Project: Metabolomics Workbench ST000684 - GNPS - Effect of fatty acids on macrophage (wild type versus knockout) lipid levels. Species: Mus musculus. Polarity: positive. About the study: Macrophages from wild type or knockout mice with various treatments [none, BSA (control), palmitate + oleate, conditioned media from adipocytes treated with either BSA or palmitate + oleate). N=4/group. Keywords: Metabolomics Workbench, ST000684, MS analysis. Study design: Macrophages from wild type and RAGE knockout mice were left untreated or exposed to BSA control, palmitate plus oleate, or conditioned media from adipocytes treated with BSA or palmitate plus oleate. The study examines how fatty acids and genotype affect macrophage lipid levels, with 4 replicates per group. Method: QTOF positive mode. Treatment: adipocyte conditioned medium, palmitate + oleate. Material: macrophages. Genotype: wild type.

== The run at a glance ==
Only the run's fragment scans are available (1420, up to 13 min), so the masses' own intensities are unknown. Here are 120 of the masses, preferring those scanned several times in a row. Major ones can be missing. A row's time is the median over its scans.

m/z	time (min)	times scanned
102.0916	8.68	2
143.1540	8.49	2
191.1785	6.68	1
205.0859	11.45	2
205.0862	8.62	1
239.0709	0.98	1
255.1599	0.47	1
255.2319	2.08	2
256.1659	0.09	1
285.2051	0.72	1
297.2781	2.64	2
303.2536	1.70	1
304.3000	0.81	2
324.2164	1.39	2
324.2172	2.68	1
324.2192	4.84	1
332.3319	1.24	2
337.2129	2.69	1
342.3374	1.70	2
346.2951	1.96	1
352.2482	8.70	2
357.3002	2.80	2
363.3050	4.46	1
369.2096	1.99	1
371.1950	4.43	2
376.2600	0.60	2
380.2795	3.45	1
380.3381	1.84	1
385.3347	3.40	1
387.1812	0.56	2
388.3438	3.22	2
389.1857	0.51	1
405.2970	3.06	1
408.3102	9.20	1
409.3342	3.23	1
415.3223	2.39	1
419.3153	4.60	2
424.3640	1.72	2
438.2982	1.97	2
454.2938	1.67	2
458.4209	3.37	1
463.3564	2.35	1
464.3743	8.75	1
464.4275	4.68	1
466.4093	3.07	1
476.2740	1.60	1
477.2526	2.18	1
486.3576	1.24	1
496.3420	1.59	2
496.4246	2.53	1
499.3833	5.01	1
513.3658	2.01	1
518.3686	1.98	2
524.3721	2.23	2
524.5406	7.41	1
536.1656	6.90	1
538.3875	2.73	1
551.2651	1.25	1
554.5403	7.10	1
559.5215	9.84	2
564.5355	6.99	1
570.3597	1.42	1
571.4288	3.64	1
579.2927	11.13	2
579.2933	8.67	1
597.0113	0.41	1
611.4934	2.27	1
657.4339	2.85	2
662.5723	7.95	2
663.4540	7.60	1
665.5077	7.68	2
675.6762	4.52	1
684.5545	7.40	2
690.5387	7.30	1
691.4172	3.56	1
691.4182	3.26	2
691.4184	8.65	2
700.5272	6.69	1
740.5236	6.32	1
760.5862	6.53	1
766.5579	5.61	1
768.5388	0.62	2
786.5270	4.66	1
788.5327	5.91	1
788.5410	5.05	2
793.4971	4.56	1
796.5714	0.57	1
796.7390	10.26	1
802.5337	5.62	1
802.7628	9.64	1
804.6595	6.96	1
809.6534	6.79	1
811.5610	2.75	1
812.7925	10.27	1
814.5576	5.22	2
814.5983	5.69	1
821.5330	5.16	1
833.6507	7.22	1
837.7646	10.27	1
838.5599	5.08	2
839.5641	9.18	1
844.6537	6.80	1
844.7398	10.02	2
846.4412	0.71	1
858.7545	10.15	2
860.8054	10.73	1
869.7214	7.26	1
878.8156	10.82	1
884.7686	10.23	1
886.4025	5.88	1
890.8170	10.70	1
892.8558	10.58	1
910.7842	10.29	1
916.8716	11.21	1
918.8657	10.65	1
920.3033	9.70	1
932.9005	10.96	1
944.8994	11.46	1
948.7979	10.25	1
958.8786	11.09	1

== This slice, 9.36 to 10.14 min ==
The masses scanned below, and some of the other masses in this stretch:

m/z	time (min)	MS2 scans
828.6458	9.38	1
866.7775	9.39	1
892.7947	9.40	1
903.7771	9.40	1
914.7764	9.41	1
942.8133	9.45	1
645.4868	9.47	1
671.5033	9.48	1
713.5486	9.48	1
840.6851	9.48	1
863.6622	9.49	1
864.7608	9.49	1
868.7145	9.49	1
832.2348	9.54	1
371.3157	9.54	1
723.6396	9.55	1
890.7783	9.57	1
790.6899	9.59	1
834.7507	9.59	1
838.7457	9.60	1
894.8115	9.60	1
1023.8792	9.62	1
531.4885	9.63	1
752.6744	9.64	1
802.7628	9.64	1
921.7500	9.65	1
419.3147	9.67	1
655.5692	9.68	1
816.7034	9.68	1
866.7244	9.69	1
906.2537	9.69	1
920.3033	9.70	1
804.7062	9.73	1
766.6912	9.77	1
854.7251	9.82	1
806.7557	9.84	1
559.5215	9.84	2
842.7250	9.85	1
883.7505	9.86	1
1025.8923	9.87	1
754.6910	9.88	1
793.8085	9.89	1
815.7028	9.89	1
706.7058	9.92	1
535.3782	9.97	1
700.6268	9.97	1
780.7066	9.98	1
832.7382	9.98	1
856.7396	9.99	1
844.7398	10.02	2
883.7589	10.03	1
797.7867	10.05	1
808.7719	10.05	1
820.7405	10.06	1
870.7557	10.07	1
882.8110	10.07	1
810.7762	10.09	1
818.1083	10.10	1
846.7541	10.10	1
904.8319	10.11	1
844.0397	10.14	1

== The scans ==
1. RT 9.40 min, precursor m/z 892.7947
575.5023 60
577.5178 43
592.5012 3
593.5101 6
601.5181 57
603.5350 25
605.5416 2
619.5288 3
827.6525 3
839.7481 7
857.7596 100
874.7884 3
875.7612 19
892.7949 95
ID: Likely formula C55H102O7 ([M+NH4]+, ion C55H106NO7+). Confidence 0.99. Class: Glycerolipids.
Assigned peaks: m/z 892.7949 C55H106NO7+ precursor; m/z 857.7596 C55H101O6+ (H2O + NH3 lost); m/z 839.7481 C55H99O5+ (2 H2O + NH3 lost); m/z 603.5350 C39H71O4+; m/z 593.5101 C37H69O5+; m/z 577.5178 C37H69O4+; m/z 575.5023 C37H67O4+

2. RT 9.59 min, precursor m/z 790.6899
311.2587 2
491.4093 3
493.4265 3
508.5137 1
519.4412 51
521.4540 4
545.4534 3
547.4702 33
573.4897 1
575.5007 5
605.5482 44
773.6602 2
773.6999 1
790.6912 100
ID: [M+NH4]+ of TG 46:3, C49H88O6 (rule-based lipid annotation).
Assigned peaks: m/z 790.6912 C49H92NO6+ precursor; m/z 773.6602 C49H89O6+ (NH3 lost); m/z 605.5482 C39H73O4+; m/z 575.5007 C37H67O4+; m/z 547.4702 C35H63O4+; m/z 545.4534 C35H61O4+; m/z 521.4540 C33H61O4+; m/z 519.4412 C33H59O4+; m/z 493.4265 C31H57O4+; m/z 491.4093 C31H55O4+

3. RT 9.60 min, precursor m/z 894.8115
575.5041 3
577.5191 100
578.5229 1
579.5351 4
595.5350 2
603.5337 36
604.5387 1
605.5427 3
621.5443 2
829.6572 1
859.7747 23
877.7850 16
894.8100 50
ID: Best ion formula, uncertain: C55H108NO7+.
Assigned peaks: m/z 894.8100 C55H108NO7+ precursor; m/z 877.7850 C55H105O7+ (NH3 lost); m/z 859.7747 C55H103O6+ (H2O + NH3 lost); m/z 577.5191 C37H69O4+

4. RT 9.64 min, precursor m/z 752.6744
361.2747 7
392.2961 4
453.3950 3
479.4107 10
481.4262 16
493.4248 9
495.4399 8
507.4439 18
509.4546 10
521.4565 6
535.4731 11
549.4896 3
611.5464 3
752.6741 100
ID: Composition C46H90NO6+; not identified further. Confidence 1.00. Class: Glycerolipids.
Assigned peaks: m/z 752.6741 C46H90NO6+ precursor; m/z 549.4896 C35H65O4+; m/z 535.4731 C34H63O4+; m/z 521.4565 C33H61O4+; m/z 509.4546 C32H61O4+; m/z 495.4399 C31H59O4+; m/z 493.4248 C31H57O4+; m/z 481.4262 C30H57O4+; m/z 479.4107 C30H55O4+; m/z 453.3950 C28H53O4+; m/z 361.2747 C23H37O3+

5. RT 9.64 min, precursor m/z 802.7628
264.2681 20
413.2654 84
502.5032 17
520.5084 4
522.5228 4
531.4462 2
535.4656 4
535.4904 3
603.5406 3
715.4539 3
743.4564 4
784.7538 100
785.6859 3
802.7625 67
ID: Likely formula C52H99NO4 ([M+H]+, ion C52H100NO4+). This scan alone may not settle the call. Confidence 0.82.
Structure candidates for C52H99NO4 [M+H]+, most likely first: CCCCCCCCC=CCCCCCCCC(=O)OCC(NC(=O)CCCCCCCCCCCCCCC)C(O)C=CCCCCCCCCCCCCC (42%); CCCCCCCCC=CCCCCCCCC(=O)NC(COC(=O)CCCCCCCCCCCCCCC)C(O)C=CCCCCCCCCCCCCC (13%); none of these (45%)
Assigned peaks: m/z 802.7625 C52H100NO4+ precursor; m/z 784.7538 C52H98NO3+ (H2O lost); m/z 522.5228 C34H68NO2+; m/z 520.5084 C34H66NO2+; m/z 264.2681 C18H34N+

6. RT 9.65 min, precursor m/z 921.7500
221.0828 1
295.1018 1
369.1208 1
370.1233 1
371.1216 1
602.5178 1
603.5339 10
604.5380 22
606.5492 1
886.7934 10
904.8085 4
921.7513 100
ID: Best ion formula, uncertain: C57H102NaO7+.

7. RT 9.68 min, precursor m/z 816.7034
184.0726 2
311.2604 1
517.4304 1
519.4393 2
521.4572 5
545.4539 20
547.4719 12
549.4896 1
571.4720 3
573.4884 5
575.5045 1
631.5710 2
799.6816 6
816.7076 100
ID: Level 3: TG 48:4 | C51H90O6 | [M+NH4]+.
Assigned peaks: m/z 816.7076 C51H94NO6+ precursor; m/z 799.6816 C51H91O6+ (NH3 lost); m/z 575.5045 C37H67O4+; m/z 573.4884 C37H65O4+; m/z 571.4720 C37H63O4+; m/z 549.4896 C35H65O4+; m/z 547.4719 C35H63O4+; m/z 545.4539 C35H61O4+; m/z 521.4572 C33H61O4+; m/z 519.4393 C33H59O4+

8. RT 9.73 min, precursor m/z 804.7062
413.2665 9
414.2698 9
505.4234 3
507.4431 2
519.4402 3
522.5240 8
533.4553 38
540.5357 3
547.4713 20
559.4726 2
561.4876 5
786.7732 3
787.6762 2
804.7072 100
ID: Composition C50H94NO6+; not identified further. Confidence 1.00. Class: Glycerolipids.
Assigned peaks: m/z 804.7072 C50H94NO6+ precursor; m/z 787.6762 C50H91O6+ (NH3 lost); m/z 561.4876 C36H65O4+; m/z 559.4726 C36H63O4+; m/z 547.4713 C35H63O4+; m/z 540.5357 C34H70NO3+; m/z 533.4553 C34H61O4+; m/z 522.5240 C34H68NO2+; m/z 519.4402 C33H59O4+; m/z 507.4431 C32H59O4+; m/z 505.4234 C32H57O4+; m/z 413.2665 C26H37O4+

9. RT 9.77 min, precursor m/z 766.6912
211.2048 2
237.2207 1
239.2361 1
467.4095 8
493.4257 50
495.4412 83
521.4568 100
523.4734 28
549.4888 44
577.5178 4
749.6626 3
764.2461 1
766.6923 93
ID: triacylglycerol; TG 44:1; C47H88O6; [M+NH4]+.
Assigned peaks: m/z 766.6923 C47H92NO6+ precursor; m/z 549.4888 C35H65O4+; m/z 523.4734 C33H63O4+; m/z 521.4568 C33H61O4+; m/z 495.4412 C31H59O4+; m/z 493.4257 C31H57O4+; m/z 467.4095 C29H55O4+

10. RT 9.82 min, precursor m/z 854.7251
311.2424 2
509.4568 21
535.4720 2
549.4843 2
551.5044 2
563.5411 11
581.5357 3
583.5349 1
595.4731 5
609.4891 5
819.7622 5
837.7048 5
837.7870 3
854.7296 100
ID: [M+NH4]+ of TG 51:6, C54H92O6 (rule-based lipid annotation).
Assigned peaks: m/z 854.7296 C54H96NO6+ precursor; m/z 609.4891 C40H65O4+; m/z 595.4731 C39H63O4+; m/z 563.5411 C37H71O3+; m/z 551.5044 C35H67O4+; m/z 549.4843 C35H65O4+; m/z 535.4720 C34H63O4+; m/z 509.4568 C32H61O4+

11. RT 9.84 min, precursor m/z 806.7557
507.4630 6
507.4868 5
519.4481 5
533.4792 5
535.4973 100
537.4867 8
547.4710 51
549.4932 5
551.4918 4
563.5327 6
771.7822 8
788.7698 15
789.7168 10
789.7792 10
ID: Best ion formula, uncertain: C51H100NO5+. Confidence 0.56.
Assigned peaks: m/z 537.4867 C34H65O4+

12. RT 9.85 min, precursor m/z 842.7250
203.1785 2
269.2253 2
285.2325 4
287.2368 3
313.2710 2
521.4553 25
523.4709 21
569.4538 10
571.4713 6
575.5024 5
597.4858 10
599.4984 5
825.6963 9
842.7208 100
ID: Level 3: TG 50:5 | C53H92O6 | [M+NH4]+.
Assigned peaks: m/z 842.7208 C53H96NO6+ precursor; m/z 825.6963 C53H93O6+ (NH3 lost); m/z 597.4858 C39H65O4+; m/z 575.5024 C37H67O4+; m/z 571.4713 C37H63O4+; m/z 569.4538 C37H61O4+; m/z 523.4709 C33H63O4+; m/z 521.4553 C33H61O4+; m/z 287.2368 C20H31O+; m/z 269.2253 C20H29+; m/z 203.1785 C15H23+

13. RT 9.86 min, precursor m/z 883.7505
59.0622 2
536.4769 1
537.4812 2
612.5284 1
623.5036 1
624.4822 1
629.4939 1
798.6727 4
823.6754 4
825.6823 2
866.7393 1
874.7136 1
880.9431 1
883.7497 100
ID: Composition C55H99N2O6+; not identified further. This ion alone may not settle the call. Confidence 0.95.
Assigned peaks: m/z 883.7497 C55H99N2O6+ precursor; m/z 825.6823 C52H91NO6+•; m/z 823.6754 C53H91O6+ (C2H8N2 lost); m/z 624.4822 C39H64N2O4+•; m/z 623.5036 C41H67O4+

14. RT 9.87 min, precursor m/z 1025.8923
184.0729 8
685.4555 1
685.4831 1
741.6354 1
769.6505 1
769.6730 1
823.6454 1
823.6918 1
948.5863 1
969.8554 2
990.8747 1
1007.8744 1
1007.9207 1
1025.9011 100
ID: Tentatively CCCCCCCCCCCCCC=CC(OC(=O)CCCCCCCCCCCCC)C(COP(=O)(O)OCC[N+](C)(C)C)NC(=O)CCCCCCCCCCCCCCCCCCCCCCC or a related isomer (C61H122N2O7P, [M]+). Confidence 0.50. Class: Organonitrogen compounds. This scan alone may not settle the call.
Assigned peaks: m/z 1025.9011 C61H122N2O7P+ precursor; m/z 823.6918 C50H96O6P+; m/z 769.6505 C46H90O6P+; m/z 184.0729 C5H15NO4P+

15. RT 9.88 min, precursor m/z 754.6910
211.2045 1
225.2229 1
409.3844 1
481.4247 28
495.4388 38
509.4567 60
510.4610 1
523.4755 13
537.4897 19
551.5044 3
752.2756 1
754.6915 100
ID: Lipid: TG 43:0 (C46H88O6, [M+NH4]+).
Assigned peaks: m/z 754.6915 C46H92NO6+ precursor; m/z 551.5044 C35H67O4+; m/z 537.4897 C34H65O4+; m/z 509.4567 C32H61O4+; m/z 495.4388 C31H59O4+; m/z 481.4247 C30H57O4+

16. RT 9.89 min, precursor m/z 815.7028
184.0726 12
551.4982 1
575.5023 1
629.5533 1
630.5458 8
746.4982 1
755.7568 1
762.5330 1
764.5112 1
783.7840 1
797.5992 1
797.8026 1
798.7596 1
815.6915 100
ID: [M+H]+ of SM 42:1;O2, C47H95N2O6P (rule-based lipid annotation).
Assigned peaks: m/z 815.6915 C47H96N2O6P+ precursor; m/z 184.0726 C5H15NO4P+

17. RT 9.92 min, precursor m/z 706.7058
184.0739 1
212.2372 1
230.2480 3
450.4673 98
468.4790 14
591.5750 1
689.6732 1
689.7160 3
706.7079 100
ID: Composition C46H92NO3+; not identified further. Confidence 0.95. Class: Fatty Acyls.
Assigned peaks: m/z 706.7079 C46H92NO3+ precursor; m/z 468.4790 C30H62NO2+; m/z 450.4673 C30H60NO+

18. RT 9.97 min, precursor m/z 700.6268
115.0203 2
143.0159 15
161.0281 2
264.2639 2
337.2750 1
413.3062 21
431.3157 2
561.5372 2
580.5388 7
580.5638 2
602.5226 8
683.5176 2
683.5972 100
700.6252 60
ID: Tentatively octadecyl 3-(3-octadecoxy-3-oxopropyl)sulfanylpropanoate, CCCCCCCCCCCCCCCCCCOC(=O)CCSCCC(=O)OCCCCCCCCCCCCCCCCCC or a related isomer (C42H82O4S, [M+NH4]+). Confidence 0.52.
Assigned peaks: m/z 700.6252 C42H86NO4S+ precursor; m/z 683.5972 C42H83O4S+ (NH3 lost); m/z 143.0159 C6H7O2S+

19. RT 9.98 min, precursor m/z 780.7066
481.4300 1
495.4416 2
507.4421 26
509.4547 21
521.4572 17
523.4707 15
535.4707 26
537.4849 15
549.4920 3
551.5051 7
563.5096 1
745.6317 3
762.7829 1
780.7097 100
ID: Level 3: TG 45:1 | C48H90O6 | [M+NH4]+.
Assigned peaks: m/z 780.7097 C48H94NO6+ precursor; m/z 551.5051 C35H67O4+; m/z 537.4849 C34H65O4+; m/z 535.4707 C34H63O4+; m/z 523.4707 C33H63O4+; m/z 521.4572 C33H61O4+; m/z 509.4547 C32H61O4+; m/z 507.4421 C32H59O4+; m/z 495.4416 C31H59O4+

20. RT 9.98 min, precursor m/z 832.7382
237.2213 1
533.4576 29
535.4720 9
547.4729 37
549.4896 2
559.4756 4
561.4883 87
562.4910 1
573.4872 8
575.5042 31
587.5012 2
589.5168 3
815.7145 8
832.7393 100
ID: Lipid: TG 49:3 (C52H94O6, [M+NH4]+).
Assigned peaks: m/z 832.7393 C52H98NO6+ precursor; m/z 815.7145 C52H95O6+ (NH3 lost); m/z 575.5042 C37H67O4+; m/z 573.4872 C37H65O4+; m/z 561.4883 C36H65O4+; m/z 547.4729 C35H63O4+; m/z 535.4720 C34H63O4+; m/z 533.4576 C34H61O4+

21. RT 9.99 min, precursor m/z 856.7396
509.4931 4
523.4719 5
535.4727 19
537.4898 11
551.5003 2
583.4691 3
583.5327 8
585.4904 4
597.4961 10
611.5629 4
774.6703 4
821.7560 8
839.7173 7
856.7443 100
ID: Composition C54H98NO6+; not identified further. Confidence 0.99. Class: Glycerolipids.
Assigned peaks: m/z 856.7443 C54H98NO6+ precursor; m/z 774.6703 C49H90O6+•; m/z 585.4904 C38H65O4+; m/z 583.4691 C38H63O4+; m/z 551.5003 C35H67O4+; m/z 535.4727 C34H63O4+; m/z 523.4719 C33H63O4+; m/z 509.4931 C33H65O3+

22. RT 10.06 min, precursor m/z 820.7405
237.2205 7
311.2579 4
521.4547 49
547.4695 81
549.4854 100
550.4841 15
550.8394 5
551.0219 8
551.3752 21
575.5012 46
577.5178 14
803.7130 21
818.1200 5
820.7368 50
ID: Lipid: TG 48:2 (C51H94O6, [M+NH4]+).
Assigned peaks: m/z 820.7368 C51H98NO6+ precursor; m/z 803.7130 C51H95O6+ (NH3 lost); m/z 577.5178 C37H69O4+; m/z 575.5012 C37H67O4+; m/z 550.4841 C34H64NO4+; m/z 549.4854 C35H65O4+; m/z 547.4695 C35H63O4+; m/z 521.4547 C33H61O4+; m/z 311.2579 C19H35O3+; m/z 237.2205 C16H29O+

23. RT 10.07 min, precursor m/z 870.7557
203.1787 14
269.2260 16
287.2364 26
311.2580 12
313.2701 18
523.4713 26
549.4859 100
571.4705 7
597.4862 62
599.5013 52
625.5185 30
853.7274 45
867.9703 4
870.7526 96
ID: Lipid: TG 52:5 (C55H96O6, [M+NH4]+).
Assigned peaks: m/z 870.7526 C55H100NO6+ precursor; m/z 853.7274 C55H97O6+ (NH3 lost); m/z 625.5185 C41H69O4+; m/z 599.5013 C39H67O4+; m/z 597.4862 C39H65O4+; m/z 571.4705 C37H63O4+; m/z 549.4859 C35H65O4+; m/z 523.4713 C33H63O4+; m/z 311.2580 C19H35O3+; m/z 287.2364 C20H31O+; m/z 269.2260 C20H29+; m/z 203.1787 C15H23+

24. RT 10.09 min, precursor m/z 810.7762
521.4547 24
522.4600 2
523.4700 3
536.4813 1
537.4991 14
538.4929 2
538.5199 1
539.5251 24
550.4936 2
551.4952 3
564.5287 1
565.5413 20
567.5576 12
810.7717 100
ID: Best ion formula, uncertain: C51H102NO5+. The selected precursor is its M+2 isotope peak. Confidence 0.62.

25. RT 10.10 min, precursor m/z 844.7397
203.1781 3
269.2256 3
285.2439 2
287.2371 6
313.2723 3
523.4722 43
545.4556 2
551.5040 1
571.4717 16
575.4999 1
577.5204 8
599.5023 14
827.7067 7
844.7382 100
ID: [M+NH4]+ of TG 50:4, C53H94O6 (rule-based lipid annotation).
Assigned peaks: m/z 844.7382 C53H98NO6+ precursor; m/z 827.7067 C53H95O6+ (NH3 lost); m/z 599.5023 C39H67O4+; m/z 577.5204 C37H69O4+; m/z 571.4717 C37H63O4+; m/z 545.4556 C35H61O4+; m/z 523.4722 C33H63O4+; m/z 313.2723 C19H37O3+; m/z 287.2371 C20H31O+; m/z 285.2439 C17H33O3+; m/z 269.2256 C20H29+; m/z 203.1781 C15H23+

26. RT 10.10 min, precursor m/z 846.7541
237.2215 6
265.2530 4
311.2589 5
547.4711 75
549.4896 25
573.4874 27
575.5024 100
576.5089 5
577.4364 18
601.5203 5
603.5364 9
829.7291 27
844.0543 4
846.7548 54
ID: Lipid: TG 50:3 (C53H96O6, [M+NH4]+).
Assigned peaks: m/z 846.7548 C53H100NO6+ precursor; m/z 829.7291 C53H97O6+ (NH3 lost); m/z 603.5364 C39H71O4+; m/z 601.5203 C39H69O4+; m/z 575.5024 C37H67O4+; m/z 573.4874 C37H65O4+; m/z 549.4896 C35H65O4+; m/z 547.4711 C35H63O4+; m/z 311.2589 C19H35O3+; m/z 237.2215 C16H29O+

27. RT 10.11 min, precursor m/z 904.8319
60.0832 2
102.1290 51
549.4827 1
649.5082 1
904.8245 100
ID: Best ion formula, uncertain: C57H110NO6+.

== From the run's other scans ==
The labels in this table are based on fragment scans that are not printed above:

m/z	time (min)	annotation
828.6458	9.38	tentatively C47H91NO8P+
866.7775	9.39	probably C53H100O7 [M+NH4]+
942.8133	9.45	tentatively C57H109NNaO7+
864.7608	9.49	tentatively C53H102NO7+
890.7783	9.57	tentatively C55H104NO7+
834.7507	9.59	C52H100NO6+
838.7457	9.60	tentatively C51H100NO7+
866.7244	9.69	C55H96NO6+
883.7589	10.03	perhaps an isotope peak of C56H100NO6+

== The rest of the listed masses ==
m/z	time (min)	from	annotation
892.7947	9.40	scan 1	probably C55H102O7 [M+NH4]+
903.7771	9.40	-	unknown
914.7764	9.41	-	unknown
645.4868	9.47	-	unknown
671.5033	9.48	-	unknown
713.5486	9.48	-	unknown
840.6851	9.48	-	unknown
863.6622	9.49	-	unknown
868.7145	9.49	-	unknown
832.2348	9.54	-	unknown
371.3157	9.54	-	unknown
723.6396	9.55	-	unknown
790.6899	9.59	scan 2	TG 46:3, C49H88O6 [M+NH4]+
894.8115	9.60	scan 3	tentatively C55H108NO7+
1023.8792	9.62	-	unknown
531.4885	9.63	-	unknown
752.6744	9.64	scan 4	C46H90NO6+
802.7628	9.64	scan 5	probably C52H99NO4 [M+H]+
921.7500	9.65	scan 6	tentatively C57H102NaO7+
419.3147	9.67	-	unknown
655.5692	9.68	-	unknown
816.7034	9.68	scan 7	TG 48:4, C51H90O6 [M+NH4]+
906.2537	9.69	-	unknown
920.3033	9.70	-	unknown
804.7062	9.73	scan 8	C50H94NO6+
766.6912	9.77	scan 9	TG 44:1, C47H88O6 [M+NH4]+
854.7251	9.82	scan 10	TG 51:6, C54H92O6 [M+NH4]+
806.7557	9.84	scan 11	tentatively C51H100NO5+
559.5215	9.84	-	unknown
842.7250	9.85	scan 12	TG 50:5, C53H92O6 [M+NH4]+
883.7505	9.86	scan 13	probably C55H99N2O6+
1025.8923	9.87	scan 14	tentatively CCCCCCCCCCCCCC=CC(OC(=O)CCCCCCCCCCCCC)C(COP(=O)(O)OCC[N+](C)(C)C)NC(=O)CCCCCCCCCCCCCCCCCCCCCCC or an isomer, C61H122N2O7P [M]+
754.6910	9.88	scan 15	TG 43:0, C46H88O6 [M+NH4]+
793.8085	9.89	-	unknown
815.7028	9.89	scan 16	SM 42:1;O2, C47H95N2O6P [M+H]+
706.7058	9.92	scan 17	C46H92NO3+
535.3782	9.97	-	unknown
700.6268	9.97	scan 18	tentatively octadecyl 3-(3-octadecoxy-3-oxopropyl)sulfanylpropanoate or an isomer, C42H82O4S [M+NH4]+, usually a lab contaminant
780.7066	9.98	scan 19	TG 45:1, C48H90O6 [M+NH4]+
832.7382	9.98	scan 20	TG 49:3, C52H94O6 [M+NH4]+
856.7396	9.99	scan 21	C54H98NO6+
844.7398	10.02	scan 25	TG 50:4, C53H94O6 [M+NH4]+
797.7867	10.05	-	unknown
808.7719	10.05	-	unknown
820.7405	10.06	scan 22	TG 48:2, C51H94O6 [M+NH4]+
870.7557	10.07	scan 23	TG 52:5, C55H96O6 [M+NH4]+
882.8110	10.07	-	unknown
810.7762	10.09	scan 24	perhaps an isotope peak of C51H102NO5+
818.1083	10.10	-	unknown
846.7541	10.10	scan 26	TG 50:3, C53H96O6 [M+NH4]+
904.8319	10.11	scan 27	tentatively C57H110NO6+
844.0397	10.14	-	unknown